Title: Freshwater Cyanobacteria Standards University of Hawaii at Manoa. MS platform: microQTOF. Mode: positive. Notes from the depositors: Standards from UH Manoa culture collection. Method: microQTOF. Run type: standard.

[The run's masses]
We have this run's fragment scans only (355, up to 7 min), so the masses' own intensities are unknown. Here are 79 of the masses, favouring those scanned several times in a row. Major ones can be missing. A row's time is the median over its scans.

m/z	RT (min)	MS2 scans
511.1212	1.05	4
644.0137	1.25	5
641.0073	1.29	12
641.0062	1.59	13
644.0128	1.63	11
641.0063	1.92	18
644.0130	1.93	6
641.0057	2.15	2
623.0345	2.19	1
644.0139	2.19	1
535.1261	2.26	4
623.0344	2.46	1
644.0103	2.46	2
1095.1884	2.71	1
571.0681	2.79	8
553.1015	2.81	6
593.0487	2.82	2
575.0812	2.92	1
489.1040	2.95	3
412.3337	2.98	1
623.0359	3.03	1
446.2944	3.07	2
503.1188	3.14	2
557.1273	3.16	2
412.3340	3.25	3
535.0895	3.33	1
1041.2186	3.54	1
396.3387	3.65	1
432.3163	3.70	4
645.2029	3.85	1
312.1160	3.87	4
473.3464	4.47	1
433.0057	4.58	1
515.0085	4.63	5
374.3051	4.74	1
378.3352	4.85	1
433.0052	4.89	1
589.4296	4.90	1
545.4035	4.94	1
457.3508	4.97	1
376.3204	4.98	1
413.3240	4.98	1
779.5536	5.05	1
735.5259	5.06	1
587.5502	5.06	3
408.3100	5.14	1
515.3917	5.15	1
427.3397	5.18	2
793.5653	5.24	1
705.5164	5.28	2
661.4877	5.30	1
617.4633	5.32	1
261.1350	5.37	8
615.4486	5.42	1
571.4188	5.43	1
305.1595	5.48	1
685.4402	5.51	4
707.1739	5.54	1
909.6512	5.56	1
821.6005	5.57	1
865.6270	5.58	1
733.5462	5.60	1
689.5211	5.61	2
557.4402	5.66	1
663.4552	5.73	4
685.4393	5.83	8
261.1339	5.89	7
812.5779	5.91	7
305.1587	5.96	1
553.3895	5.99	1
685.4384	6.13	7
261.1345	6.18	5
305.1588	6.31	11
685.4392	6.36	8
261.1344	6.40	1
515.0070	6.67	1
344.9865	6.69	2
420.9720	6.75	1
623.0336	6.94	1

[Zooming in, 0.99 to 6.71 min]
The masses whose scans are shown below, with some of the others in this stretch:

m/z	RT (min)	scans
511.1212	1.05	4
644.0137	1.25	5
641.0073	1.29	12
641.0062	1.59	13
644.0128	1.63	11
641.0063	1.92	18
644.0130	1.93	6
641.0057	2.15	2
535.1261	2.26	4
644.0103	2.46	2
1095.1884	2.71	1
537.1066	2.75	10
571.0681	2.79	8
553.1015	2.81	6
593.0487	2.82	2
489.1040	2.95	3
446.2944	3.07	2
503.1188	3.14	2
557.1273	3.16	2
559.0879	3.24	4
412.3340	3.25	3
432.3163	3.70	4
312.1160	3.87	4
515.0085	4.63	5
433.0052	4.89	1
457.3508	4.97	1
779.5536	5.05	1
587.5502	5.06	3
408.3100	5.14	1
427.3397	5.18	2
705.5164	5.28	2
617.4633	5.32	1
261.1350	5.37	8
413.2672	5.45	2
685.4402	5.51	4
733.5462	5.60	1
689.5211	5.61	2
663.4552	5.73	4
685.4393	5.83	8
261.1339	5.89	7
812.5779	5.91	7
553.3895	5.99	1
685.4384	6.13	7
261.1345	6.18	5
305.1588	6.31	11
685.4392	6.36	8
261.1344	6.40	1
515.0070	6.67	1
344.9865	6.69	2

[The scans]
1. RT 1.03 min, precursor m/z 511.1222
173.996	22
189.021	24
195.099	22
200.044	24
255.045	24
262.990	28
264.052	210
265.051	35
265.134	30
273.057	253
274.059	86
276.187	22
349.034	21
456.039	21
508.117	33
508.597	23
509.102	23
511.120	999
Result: Best ion formula, uncertain: C24H24NaO11+. Confidence 0.60.
Assigned peaks:
  195.099: C9H16NaO3+
  349.034: C17H10NaO7+
  511.120: precursor

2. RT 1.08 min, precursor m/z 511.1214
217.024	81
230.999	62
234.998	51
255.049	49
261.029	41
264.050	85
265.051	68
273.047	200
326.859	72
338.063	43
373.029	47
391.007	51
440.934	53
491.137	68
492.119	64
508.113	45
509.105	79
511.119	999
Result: Unknown.

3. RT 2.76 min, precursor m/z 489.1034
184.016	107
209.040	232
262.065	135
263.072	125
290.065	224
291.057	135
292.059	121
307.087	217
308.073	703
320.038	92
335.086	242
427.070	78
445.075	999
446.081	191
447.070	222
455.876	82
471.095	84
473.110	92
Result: Tentative formulas, best first: C15H25N2O14S+, score 0.40.

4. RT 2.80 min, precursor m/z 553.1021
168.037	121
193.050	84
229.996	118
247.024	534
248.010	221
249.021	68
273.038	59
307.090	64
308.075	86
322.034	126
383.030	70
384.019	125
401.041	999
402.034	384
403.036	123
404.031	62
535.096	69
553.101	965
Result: Tentative formulas, best first: C15H25N2O20+, score 0.18.

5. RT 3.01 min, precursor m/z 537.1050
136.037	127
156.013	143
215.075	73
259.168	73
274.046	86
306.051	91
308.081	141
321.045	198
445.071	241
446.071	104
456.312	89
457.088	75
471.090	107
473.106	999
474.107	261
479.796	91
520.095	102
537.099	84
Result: Best ion formula, uncertain: C21H25N6O5S3+. Confidence 0.62.
Assigned peaks:
  471.090: C20H19N6O4S2+
  537.099: precursor

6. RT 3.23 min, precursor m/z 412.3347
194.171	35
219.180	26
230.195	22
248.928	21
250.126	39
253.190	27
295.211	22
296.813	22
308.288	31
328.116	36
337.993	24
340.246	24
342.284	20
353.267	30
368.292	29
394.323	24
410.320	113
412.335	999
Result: Best ion formula, uncertain: C26H42N3O+. A better scan would help confirm this.

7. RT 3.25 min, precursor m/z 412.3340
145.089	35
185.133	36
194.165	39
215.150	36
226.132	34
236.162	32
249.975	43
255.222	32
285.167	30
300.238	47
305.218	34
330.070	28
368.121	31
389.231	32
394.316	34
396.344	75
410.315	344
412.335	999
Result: Best ion formula, uncertain: C26H42N3O+. A better scan would help confirm this.

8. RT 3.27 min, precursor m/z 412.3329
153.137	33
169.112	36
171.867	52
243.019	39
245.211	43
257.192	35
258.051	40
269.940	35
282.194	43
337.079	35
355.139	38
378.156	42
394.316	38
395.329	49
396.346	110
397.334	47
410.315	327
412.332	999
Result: Best ion formula, uncertain: C26H42N3O+. A better scan would help confirm this.

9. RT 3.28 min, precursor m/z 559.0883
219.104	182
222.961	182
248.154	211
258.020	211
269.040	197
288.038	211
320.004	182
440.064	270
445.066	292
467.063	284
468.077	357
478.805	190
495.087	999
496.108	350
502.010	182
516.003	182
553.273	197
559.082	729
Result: Best ion formula, uncertain: C21H24N6NaO5S3+. Confidence 0.81.
Assigned peaks:
  222.961: C6H4N2NaO2S2+
  496.108: C21H23N5NaO4S2+ (loss of HNOS)

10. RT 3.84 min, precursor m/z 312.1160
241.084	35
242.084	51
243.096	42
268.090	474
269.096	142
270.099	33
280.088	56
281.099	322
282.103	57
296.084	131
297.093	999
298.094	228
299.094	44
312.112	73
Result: Tentative formulas, best first: C19H19ClNO+, score 0.55; C17H18N3OS+, score 0.10. Top candidate: [M+H]+ of C19H18ClNO. If C19H19ClNO+: assigned ions: 296.084 C18H15ClNO+, 280.088 C18H15ClN+, 268.090 C17H15ClN+.

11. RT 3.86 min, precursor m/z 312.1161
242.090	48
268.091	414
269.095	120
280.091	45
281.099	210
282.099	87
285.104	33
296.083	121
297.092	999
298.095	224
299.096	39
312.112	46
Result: Tentative formulas, best first: C17H18N3OS+, score 0.10.

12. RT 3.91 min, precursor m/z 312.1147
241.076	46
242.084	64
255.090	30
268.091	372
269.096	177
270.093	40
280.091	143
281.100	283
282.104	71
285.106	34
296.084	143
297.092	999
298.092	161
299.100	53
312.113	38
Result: Best ion formula, uncertain: C20H14N3O+. Confidence 0.69.
Assigned peaks:
  241.076: C17H9N2+ (loss of C3H5NO)
  270.093: C19H12NO+ (loss of CH2N2)
  296.084: C19H10N3O+ (loss of CH4)
  312.113: precursor

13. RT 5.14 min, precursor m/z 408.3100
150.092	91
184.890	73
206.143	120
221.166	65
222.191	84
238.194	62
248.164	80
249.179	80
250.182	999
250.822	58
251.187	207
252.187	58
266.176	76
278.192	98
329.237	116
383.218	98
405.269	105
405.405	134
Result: Best ion formula, uncertain: C24H42NO4+. A better scan would help confirm this. Confidence 0.84.
Assigned peaks:
  150.092: C9H12NO+
  248.164: C15H22NO2+
  250.182: C15H24NO2+
  266.176: C15H24NO3+

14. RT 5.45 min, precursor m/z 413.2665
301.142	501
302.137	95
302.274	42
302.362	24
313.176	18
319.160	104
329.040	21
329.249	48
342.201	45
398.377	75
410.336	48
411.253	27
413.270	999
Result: Tentative formulas, best first: C21H37N2O6+, score 0.10.

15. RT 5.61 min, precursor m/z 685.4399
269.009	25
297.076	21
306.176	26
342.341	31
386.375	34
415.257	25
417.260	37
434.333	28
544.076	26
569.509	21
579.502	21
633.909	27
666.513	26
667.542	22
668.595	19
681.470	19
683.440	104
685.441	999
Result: Ion formula C42H63NaO4P+; adduct and structure open. This ion alone may not settle the call.

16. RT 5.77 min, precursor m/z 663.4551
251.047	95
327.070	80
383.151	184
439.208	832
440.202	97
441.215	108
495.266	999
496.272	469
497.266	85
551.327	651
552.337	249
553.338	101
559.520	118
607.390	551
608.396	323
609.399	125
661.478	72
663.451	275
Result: Likely Tris(2,4-di-tert-butylphenyl)phosphate, CC(C)(C)c1ccc(OP(=O)(Oc2ccc(C(C)(C)C)cc2C(C)(C)C)Oc2ccc(C(C)(C)C)cc2C(C)(C)C)c(C(C)(C)C)c1 (C42H63O4P, [M+H]+). Confidence 0.81. Class: Organic phosphoric acids and derivatives.
Assigned peaks:
  495.266: C30H40O4P+
  551.327: C34H48O4P+
  607.390: C38H56O4P+ (loss of C4H8)
  663.451: precursor
Candidates for C42H63O4P [M+H]+, with the chance of each:
  Tris(2,4-di-tert-butylphenyl)phosphate, CC(C)(C)c1ccc(OP(=O)(Oc2ccc(C(C)(C)C)cc2C(C)(C)C)Oc2ccc(C(C)(C)C)cc2C(C)(C)C)c(C(C)(C)C)c1, p=0.81
  other, p=0.19

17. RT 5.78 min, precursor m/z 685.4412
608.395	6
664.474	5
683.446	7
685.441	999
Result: Ion formula C42H63NaO4P+; adduct and structure open. This ion alone may not settle the call.

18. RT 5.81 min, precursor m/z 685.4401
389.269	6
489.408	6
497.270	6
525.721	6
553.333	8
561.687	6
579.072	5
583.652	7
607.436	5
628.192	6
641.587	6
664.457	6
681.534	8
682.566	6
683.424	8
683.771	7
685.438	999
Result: Ion formula C42H63NaO4P+; adduct and structure open. This ion alone may not settle the call.

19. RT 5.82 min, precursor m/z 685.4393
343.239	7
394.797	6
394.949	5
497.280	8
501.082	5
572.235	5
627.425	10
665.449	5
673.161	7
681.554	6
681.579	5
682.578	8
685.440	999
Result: Ion formula C42H63NaO4P+; adduct and structure open. This ion alone may not settle the call.

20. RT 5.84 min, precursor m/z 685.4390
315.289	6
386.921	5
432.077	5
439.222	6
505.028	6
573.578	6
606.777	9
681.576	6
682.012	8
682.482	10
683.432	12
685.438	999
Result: Best ion formula, uncertain: C42H63NaO4P+. This ion alone may not settle the call.

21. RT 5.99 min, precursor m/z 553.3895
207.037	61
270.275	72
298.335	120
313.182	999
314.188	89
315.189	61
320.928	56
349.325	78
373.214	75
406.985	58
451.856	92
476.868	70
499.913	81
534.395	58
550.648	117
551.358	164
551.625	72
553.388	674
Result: Best ion formula, uncertain: C30H58NaO5S+. A better scan would help confirm this. Confidence 0.69.
Candidates for C30H58O5S [M+Na]+, with the chance of each:
  Didodecyl 3,3'-sulphinylbispropionate, CCCCCCCCCCCCOC(=O)CC[S+]([O-])CCC(=O)OCCCCCCCCCCCC, p=0.24
  other, p=0.76

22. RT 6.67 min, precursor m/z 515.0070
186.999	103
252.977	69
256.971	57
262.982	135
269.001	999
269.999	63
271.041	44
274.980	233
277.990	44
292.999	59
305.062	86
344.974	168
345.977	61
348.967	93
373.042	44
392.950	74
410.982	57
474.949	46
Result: Tentative formulas, best first: C18H15N2O12S2+, score 0.14.

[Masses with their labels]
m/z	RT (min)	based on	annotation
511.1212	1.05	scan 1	tentatively C24H24NaO11+
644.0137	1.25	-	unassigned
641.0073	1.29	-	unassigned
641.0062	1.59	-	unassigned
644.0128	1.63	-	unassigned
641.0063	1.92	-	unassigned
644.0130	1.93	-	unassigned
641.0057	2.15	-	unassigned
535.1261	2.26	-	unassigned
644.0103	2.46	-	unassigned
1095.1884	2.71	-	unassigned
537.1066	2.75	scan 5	tentatively C21H25N6O5S3+
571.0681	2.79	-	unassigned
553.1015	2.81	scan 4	unassigned
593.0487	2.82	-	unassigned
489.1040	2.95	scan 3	unassigned
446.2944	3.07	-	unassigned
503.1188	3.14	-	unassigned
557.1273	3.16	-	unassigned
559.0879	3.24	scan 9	tentatively C21H24N6NaO5S3+
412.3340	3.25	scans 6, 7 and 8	tentatively C26H42N3O+
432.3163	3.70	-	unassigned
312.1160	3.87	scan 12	tentatively C20H14N3O+
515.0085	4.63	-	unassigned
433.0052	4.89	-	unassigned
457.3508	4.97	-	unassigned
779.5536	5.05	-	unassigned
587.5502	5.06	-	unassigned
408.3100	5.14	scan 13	tentatively C24H42NO4+
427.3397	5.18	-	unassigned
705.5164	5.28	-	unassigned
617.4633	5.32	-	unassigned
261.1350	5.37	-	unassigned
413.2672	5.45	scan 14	unassigned
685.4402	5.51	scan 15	probably C42H63NaO4P+
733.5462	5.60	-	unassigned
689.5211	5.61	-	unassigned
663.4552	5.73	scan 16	likely Tris(2,4-di-tert-butylphenyl)phosphate, C42H63O4P [M+H]+, usually a lab contaminant
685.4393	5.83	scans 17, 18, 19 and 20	probably C42H63NaO4P+
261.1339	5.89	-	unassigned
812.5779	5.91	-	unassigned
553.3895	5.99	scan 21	tentatively C30H58NaO5S+
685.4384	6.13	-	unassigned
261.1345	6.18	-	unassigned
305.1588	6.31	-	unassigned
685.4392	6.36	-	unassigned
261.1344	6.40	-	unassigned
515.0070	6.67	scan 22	unassigned
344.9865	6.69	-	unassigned